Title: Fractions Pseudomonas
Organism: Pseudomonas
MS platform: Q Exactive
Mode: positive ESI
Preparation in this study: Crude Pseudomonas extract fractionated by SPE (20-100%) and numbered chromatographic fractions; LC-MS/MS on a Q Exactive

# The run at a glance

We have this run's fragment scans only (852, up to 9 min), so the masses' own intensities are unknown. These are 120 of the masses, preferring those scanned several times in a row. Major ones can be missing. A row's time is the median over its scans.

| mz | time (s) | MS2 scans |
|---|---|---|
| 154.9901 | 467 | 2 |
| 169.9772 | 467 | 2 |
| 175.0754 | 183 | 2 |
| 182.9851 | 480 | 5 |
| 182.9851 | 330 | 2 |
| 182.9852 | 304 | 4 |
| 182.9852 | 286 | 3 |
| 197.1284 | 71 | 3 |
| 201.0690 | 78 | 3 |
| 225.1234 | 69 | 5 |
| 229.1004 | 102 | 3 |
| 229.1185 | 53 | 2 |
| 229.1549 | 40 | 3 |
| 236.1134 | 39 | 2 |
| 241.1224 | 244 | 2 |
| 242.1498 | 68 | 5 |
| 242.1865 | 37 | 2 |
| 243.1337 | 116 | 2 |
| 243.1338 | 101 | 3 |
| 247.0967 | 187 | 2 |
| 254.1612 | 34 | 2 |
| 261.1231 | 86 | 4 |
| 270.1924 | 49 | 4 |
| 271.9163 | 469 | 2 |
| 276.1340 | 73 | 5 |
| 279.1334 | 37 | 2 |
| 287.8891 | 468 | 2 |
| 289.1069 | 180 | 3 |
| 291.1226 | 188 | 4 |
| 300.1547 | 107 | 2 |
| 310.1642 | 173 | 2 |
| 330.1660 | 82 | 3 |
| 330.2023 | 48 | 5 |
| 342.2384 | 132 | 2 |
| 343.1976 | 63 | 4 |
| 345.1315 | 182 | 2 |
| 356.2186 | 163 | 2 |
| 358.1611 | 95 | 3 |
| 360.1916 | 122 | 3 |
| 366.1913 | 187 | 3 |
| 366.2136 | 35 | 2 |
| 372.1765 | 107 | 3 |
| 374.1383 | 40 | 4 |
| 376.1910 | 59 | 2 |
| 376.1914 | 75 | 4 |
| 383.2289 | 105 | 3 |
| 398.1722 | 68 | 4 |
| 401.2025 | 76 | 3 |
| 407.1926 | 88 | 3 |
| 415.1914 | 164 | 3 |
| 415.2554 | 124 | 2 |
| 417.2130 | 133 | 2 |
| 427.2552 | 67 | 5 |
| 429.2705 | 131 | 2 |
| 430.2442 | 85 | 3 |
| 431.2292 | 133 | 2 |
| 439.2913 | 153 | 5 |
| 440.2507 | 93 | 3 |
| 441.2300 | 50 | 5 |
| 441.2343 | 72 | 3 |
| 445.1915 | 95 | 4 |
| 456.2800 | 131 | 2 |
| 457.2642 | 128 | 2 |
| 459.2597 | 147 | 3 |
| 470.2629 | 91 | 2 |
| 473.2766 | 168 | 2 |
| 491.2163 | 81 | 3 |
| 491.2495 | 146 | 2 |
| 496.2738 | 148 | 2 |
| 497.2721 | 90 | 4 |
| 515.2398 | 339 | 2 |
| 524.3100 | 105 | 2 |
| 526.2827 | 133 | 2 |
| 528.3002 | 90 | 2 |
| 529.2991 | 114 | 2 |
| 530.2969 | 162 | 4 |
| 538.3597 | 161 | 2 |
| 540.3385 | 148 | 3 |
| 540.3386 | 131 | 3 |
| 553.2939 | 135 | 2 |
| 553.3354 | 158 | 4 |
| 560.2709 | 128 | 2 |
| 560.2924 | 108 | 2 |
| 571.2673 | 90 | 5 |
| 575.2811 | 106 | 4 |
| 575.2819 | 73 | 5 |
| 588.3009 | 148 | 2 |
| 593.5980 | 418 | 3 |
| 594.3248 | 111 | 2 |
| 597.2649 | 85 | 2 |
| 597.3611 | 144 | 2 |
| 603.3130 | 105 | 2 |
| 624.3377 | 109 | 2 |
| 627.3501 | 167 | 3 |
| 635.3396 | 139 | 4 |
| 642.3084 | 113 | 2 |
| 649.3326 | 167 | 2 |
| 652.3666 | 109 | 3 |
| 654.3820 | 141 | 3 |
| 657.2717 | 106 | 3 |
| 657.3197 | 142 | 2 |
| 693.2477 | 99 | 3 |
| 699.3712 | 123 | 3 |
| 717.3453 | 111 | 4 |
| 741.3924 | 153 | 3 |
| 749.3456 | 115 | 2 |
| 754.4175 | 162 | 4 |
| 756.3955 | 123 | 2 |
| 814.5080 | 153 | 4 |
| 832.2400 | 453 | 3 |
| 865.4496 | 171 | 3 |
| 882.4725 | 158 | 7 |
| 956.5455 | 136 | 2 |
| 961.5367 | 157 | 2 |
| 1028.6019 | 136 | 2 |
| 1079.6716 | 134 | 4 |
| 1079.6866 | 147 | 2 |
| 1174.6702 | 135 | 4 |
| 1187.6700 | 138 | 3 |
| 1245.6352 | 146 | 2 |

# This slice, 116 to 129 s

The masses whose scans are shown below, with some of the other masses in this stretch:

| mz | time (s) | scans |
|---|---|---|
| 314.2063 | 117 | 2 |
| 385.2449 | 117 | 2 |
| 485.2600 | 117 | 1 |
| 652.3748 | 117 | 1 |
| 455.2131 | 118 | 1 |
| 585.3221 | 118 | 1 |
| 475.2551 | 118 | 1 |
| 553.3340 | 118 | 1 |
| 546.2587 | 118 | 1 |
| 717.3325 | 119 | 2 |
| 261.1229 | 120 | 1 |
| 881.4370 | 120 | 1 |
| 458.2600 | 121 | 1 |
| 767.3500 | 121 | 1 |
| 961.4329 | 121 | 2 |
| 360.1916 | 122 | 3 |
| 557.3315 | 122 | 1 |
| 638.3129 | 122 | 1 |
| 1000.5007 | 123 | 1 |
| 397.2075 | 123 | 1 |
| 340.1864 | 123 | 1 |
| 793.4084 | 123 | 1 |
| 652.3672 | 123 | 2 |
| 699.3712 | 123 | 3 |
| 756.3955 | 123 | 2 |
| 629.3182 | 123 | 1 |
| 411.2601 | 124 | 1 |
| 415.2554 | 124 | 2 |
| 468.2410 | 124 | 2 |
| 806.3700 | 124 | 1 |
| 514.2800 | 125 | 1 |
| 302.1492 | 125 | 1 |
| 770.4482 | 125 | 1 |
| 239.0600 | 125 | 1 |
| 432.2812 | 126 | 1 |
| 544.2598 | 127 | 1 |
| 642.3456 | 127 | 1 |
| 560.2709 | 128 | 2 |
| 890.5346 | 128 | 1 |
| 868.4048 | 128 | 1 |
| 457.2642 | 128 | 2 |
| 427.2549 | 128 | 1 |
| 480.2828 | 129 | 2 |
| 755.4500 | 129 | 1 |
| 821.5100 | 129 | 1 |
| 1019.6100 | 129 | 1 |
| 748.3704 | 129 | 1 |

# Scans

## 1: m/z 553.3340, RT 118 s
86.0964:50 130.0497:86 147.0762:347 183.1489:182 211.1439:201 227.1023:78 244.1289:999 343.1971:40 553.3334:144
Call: Tentatively CC(C)CC(N)C(=O)N1CCCC1C(=O)NC(C(=O)N1CCCC1C(=O)NC(CCC(N)=O)C(=O)O)C(C)C or a related isomer (C26H44N6O7, [M+H]+).
Peak formulas, by exact mass:
  86.0964 C5H12N+
  130.0497 C5H8NO3+
  147.0762 C5H11N2O3+
  183.1489 C10H19N2O+
  211.1439 C11H19N2O2+
  227.1023 C10H15N2O4+
  244.1289 C10H18N3O4+
  343.1971 C15H27N4O5+
  553.3334 C26H45N6O7+ (precursor)

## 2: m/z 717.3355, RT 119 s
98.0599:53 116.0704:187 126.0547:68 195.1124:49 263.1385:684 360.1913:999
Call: Candidate ion formulas, none certain: C38H50N2NaO10+, score 0.11. By mass alone: 126.0547 C6H8NO2+, 116.0704 C5H10NO2+, 98.0599 C5H8NO+.

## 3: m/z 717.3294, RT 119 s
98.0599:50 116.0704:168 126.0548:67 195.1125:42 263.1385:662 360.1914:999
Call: By mass alone: 126.0548 C6H8NO2+, 116.0704 C5H10NO2+, 98.0599 C5H8NO+.

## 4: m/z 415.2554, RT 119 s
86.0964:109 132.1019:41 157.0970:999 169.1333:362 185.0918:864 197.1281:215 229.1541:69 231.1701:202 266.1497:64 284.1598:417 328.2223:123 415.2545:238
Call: C19H35N4O6+; most likely C19H34N4O6 as [M+H]+. No structure assigned.
Ranked candidates for C19H34N4O6 [M+H]+:
  CC(C)CC(NC(=O)C(NC(=O)C1CCCN1C(=O)C(N)CO)C(C)C)C(=O)O (in silico): 0.09
  CCC(C)C(NC(=O)C(NC(=O)C1CCCN1C(=O)C(N)CO)C(C)C)C(=O)O (in silico): 0.04
  none of these: 0.87
Peak formulas, by exact mass:
  86.0964 C5H12N+
  132.1019 C6H14NO2+
  157.0970 C7H13N2O2+
  169.1333 C9H17N2O+
  185.0918 C8H13N2O3+
  197.1281 C10H17N2O2+
  229.1541 C11H21N2O3+
  231.1701 C11H23N2O3+
  266.1497 C13H20N3O3+
  284.1598 C13H22N3O4+
  328.2223 C16H30N3O4+ (loss of C3H5NO2)
  415.2545 C19H35N4O6+ (precursor)

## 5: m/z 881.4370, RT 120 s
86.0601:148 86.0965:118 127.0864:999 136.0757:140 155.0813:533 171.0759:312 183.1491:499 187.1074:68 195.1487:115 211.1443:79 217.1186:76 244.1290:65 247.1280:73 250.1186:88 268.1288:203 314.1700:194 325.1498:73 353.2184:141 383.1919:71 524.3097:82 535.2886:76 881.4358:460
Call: By mass alone: 171.0759 C7H11N2O3+, 155.0813 C7H11N2O2+, 136.0757 C8H10NO+, 127.0864 C6H11N2O+, 86.0965 C5H12N+, 86.0601 C4H8NO+.

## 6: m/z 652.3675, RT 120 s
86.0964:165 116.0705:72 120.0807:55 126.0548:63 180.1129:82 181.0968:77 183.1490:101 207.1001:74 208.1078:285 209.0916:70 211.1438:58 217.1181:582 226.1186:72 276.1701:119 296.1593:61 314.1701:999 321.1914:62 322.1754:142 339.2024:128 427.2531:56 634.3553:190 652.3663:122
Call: C30H50N7O9+; most likely C30H49N7O9 as [M+H]+. No structure assigned. Class: Polypeptides.
Ranked candidates for C30H49N7O9 [M+H]+:
  CC(C)CC(NC(=O)C1CCCN1C(=O)C(N)CCC(N)=O)C(=O)N1CCCC1C(=O)N1CCCC1C(=O)NC(C(=O)O)C(C)O (in silico): 0.16
  none of these: 0.84
Peak formulas, by exact mass:
  86.0964 C5H12N+
  116.0705 C5H10NO2+
  120.0807 C8H10N+
  126.0548 C6H8NO2+
  180.1129 C9H14N3O+
  181.0968 C9H13N2O2+
  183.1490 C10H19N2O+
  208.1078 C10H14N3O2+
  209.0916 C10H13N2O3+
  211.1438 C11H19N2O2+
  217.1181 C9H17N2O4+
  226.1186 C10H16N3O3+
  276.1701 C15H22N3O2+
  296.1593 C14H22N3O4+
  314.1701 C14H24N3O5+
  634.3553 C30H48N7O8+ (loss of H2O)
  652.3663 C30H50N7O9+ (precursor)

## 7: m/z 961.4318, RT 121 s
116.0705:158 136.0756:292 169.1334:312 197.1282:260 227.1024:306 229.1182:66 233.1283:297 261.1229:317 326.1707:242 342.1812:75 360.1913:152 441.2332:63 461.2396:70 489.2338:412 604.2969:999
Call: By mass alone: 169.1334 C9H17N2O+, 136.0756 C8H10NO+, 116.0705 C5H10NO2+. Possible markers: 136.0756 (tyrosine immonium).

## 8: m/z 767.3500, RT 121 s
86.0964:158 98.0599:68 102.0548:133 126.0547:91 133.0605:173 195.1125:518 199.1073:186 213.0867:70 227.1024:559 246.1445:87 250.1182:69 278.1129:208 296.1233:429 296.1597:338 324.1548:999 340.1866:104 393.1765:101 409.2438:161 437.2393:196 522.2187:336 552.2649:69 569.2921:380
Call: By mass alone: 102.0548 C4H8NO2+, 98.0599 C5H8NO+, 86.0964 C5H12N+. Possible markers: 86.0964 (leucine or isoleucine immonium).

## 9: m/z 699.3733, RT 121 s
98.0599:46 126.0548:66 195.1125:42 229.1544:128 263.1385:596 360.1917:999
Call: Candidate ion formulas, none certain: C41H52FN4O3S+, score 0.34. By mass alone: 126.0548 C6H8NO2+.

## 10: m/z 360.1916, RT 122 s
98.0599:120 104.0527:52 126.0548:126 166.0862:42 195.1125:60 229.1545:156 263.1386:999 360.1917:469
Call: Tentatively Pro-Pro-Phe, O=C(O)C(Cc1ccccc1)NC(=O)C1CCCN1C(=O)C1CCCN1 or a related isomer (C19H25N3O4, [M+H]+). Class: Polypeptides.
Peak formulas, by exact mass:
  98.0599 C5H8NO+
  126.0548 C6H8NO2+
  166.0862 C9H12NO2+
  195.1125 C10H15N2O2+
  229.1545 C11H21N2O3+
  263.1386 C14H19N2O3+ (loss of C5H7NO)
  360.1917 C19H26N3O4+ (precursor)

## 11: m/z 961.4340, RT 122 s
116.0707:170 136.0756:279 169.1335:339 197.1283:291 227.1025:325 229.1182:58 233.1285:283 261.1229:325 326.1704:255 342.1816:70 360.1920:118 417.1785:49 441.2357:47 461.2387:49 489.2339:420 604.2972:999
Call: By mass alone: 169.1335 C9H17N2O+, 136.0756 C8H10NO+, 116.0707 C5H10NO2+. Possible markers: 136.0756 (tyrosine immonium).

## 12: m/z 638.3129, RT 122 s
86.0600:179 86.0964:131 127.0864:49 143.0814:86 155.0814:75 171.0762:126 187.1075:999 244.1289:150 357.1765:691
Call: C28H44N7O10+; most likely C28H43N7O10 as [M+H]+. No structure assigned.
Peak formulas, by exact mass:
  86.0600 C4H8NO+
  86.0964 C5H12N+
  127.0864 C6H11N2O+
  143.0814 C6H11N2O2+
  155.0814 C7H11N2O2+
  171.0762 C7H11N2O3+
  187.1075 C8H15N2O3+

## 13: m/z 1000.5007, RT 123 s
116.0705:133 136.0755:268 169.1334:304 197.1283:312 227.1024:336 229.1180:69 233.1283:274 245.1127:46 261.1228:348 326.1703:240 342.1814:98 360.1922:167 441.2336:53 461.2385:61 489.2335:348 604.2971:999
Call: By mass alone: 169.1334 C9H17N2O+, 136.0755 C8H10NO+, 116.0705 C5H10NO2+. Possible markers: 136.0755 (tyrosine immonium).

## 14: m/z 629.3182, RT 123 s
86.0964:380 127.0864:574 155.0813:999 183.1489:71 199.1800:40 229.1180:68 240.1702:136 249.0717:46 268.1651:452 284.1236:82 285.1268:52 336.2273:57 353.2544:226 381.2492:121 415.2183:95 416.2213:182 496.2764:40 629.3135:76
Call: By mass alone: 155.0813 C7H11N2O2+, 127.0864 C6H11N2O+, 86.0964 C5H12N+. Possible markers: 86.0964 (leucine or isoleucine immonium).

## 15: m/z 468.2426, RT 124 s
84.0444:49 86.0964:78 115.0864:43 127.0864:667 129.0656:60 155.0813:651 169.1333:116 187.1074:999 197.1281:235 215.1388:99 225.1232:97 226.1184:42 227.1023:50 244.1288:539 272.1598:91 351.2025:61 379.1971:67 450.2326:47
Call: By mass alone: 155.0813 C7H11N2O2+, 129.0656 C5H9N2O2+, 127.0864 C6H11N2O+, 86.0964 C5H12N+.

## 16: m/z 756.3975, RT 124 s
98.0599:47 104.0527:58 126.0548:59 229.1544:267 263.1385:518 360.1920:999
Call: By mass alone: 126.0548 C6H8NO2+.

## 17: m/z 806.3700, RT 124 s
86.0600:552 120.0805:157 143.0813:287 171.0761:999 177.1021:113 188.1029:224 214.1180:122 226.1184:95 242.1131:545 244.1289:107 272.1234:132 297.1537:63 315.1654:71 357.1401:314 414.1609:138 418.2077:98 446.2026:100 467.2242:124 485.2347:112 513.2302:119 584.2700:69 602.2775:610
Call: C35H52N9O13+; most likely C35H51N9O13 as [M+H]+. No structure assigned.
Ranked candidates for C35H51N9O13 [M+H]+:
  CC(NC(=O)C(NC(=O)CNC(=O)C(CC(=O)O)NC(=O)C(C)NC(=O)CNC(=O)C1CC(O)CN1C(=O)C(Cc1ccccc1)NC(=O)CN)C(C)C)C(=O)O (in silico): 0.14
  none of these: 0.86
Peak formulas, by exact mass:
  86.0600 C4H8NO+
  120.0805 C8H10N+
  143.0813 C6H11N2O2+
  171.0761 C7H11N2O3+
  177.1021 C10H13N2O+
  188.1029 C7H14N3O3+
  214.1180 C9H16N3O3+
  226.1184 C10H16N3O3+
  242.1131 C10H16N3O4+
  272.1234 C11H18N3O5+

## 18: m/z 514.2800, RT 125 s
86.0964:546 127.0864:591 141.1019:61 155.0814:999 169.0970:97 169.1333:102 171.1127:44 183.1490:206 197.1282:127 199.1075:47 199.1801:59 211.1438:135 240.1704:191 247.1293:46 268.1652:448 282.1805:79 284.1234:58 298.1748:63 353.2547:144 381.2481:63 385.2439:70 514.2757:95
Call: By mass alone: 169.0970 C8H13N2O2+, 155.0814 C7H11N2O2+, 127.0864 C6H11N2O+, 86.0964 C5H12N+. Possible markers: 86.0964 (leucine or isoleucine immonium).

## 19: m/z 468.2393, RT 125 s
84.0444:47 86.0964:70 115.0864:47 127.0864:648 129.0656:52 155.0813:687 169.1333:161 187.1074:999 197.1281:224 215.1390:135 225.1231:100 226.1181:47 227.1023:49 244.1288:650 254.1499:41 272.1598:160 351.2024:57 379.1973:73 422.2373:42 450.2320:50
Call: By mass alone: 155.0813 C7H11N2O2+, 129.0656 C5H9N2O2+, 127.0864 C6H11N2O+, 86.0964 C5H12N+.

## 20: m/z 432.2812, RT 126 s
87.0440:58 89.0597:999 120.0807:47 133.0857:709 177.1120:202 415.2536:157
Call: Elutes with scan 4, and together they fit one molecule, C19H34N4O6, as [M+H]+ there and [M+NH4]+ here. Without that clue: Likely Nonaethylene glycol, OCCOCCOCCOCCOCCOCCOCCOCCOCCO (C18H38O10, [M+NH4]+). Class: Organooxygen compounds.
Ranked candidates for C18H38O10 [M+NH4]+:
  Nonaethylene glycol, OCCOCCOCCOCCOCCOCCOCCOCCOCCO: 0.88
  none of these: 0.12
Peak formulas, by exact mass:
  87.0440 C4H7O2+
  89.0597 C4H9O2+
  133.0857 C6H13O3+
  177.1120 C8H17O4+
  415.2536 C18H39O10+ (loss of NH3)

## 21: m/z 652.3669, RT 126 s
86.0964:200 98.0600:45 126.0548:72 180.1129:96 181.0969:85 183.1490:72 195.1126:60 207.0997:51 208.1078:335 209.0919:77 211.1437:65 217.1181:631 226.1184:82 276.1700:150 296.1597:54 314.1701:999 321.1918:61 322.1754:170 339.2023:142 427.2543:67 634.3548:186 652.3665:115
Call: C30H50N7O9+; most likely C30H49N7O9 as [M+H]+. No structure assigned. Class: Polypeptides.
Ranked candidates for C30H49N7O9 [M+H]+:
  CC(C)CC(NC(=O)C1CCCN1C(=O)C(N)CCC(N)=O)C(=O)N1CCCC1C(=O)N1CCCC1C(=O)NC(C(=O)O)C(C)O (in silico): 0.16
  none of these: 0.84
Peak formulas, by exact mass:
  86.0964 C5H12N+
  98.0600 C5H8NO+
  126.0548 C6H8NO2+
  180.1129 C9H14N3O+
  181.0969 C9H13N2O2+
  183.1490 C10H19N2O+
  195.1126 C10H15N2O2+
  208.1078 C10H14N3O2+
  209.0919 C10H13N2O3+
  211.1437 C11H19N2O2+
  217.1181 C9H17N2O4+
  226.1184 C10H16N3O3+
  276.1700 C15H22N3O2+
  296.1597 C14H22N3O4+
  314.1701 C14H24N3O5+
  427.2543 C20H35N4O6+
  634.3548 C30H48N7O8+ (loss of H2O)
  652.3665 C30H50N7O9+ (precursor)

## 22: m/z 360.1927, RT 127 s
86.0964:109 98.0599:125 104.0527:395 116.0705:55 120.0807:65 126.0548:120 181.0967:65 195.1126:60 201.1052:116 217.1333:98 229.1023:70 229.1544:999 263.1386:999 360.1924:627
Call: The ion is C19H26N3O4+. Possibly formed in the source.
Peak formulas, by exact mass:
  86.0964 C5H12N+
  98.0599 C5H8NO+
  116.0705 C5H10NO2+
  120.0807 C8H10N+
  126.0548 C6H8NO2+
  181.0967 C9H13N2O2+
  195.1126 C10H15N2O2+
  217.1333 C13H17N2O+
  229.1544 C11H21N2O3+
  263.1386 C14H19N2O3+ (loss of C5H7NO)
  360.1924 C19H26N3O4+ (precursor)

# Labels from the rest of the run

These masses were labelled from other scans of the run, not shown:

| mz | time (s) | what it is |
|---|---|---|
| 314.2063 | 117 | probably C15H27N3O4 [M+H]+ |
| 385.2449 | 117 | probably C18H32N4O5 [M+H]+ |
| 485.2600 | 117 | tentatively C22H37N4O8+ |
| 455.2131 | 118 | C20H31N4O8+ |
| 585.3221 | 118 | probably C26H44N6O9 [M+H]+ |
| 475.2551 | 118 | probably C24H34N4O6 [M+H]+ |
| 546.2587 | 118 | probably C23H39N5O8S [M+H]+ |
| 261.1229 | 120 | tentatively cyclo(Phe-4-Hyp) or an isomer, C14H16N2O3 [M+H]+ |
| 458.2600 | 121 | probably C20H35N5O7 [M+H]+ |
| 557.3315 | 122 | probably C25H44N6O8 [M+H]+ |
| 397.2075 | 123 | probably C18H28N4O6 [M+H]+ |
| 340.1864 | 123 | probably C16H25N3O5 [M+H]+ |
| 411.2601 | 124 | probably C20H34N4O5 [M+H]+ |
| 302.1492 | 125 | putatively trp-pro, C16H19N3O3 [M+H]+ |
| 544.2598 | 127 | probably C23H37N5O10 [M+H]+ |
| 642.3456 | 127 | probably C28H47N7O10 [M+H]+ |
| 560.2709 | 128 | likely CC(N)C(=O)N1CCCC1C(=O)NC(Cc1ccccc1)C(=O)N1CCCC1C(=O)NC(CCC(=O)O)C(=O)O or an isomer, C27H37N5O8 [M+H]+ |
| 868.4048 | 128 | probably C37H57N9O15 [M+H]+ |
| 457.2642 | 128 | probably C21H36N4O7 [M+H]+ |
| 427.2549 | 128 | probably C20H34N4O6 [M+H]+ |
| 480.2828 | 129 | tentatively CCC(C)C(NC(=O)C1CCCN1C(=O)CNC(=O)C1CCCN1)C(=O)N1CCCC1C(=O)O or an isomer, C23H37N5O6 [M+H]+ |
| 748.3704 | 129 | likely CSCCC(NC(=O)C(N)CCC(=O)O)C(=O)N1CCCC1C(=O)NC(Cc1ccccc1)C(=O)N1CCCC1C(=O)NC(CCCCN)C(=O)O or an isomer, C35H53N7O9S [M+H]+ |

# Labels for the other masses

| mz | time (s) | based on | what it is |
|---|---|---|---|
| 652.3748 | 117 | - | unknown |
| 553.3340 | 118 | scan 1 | tentatively CC(C)CC(N)C(=O)N1CCCC1C(=O)NC(C(=O)N1CCCC1C(=O)NC(CCC(N)=O)C(=O)O)C(C)C or an isomer, C26H44N6O7 [M+H]+ |
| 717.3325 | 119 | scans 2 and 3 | unknown |
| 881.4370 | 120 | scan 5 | unknown |
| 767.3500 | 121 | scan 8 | unknown |
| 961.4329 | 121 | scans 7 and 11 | unknown |
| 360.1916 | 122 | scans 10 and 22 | tentatively Pro-Pro-Phe or an isomer, C19H25N3O4 [M+H]+ |
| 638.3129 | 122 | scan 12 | probably C28H43N7O10 [M+H]+ |
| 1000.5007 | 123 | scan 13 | unknown |
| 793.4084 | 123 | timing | probably [2M+H]+ of the molecule that gives 397.2075 (C18H28N4O6) |
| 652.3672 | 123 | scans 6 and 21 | probably C30H49N7O9 [M+H]+ |
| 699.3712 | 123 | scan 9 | unknown |
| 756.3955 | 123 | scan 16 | unknown |
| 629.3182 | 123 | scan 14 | unknown |
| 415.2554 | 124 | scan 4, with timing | probably C19H34N4O6 [M+H]+, though it may just be [M+H]+ of the molecule that gives 432.2812 (likely Nonaethylene glycol), usually a lab contaminant |
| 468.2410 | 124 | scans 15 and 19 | unknown |
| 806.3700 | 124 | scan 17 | probably C35H51N9O13 [M+H]+ |
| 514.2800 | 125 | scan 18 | unknown |
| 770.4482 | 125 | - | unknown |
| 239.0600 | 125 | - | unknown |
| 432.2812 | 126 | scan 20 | likely Nonaethylene glycol, C18H38O10 [M+NH4]+, usually a lab contaminant |
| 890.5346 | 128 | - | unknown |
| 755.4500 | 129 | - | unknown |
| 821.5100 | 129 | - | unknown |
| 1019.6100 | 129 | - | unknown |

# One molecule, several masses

- At 123 s, 2 masses probably come from one molecule, C18H28N4O6: 397.2075 [M+H]+ and 793.4084 [2M+H]+.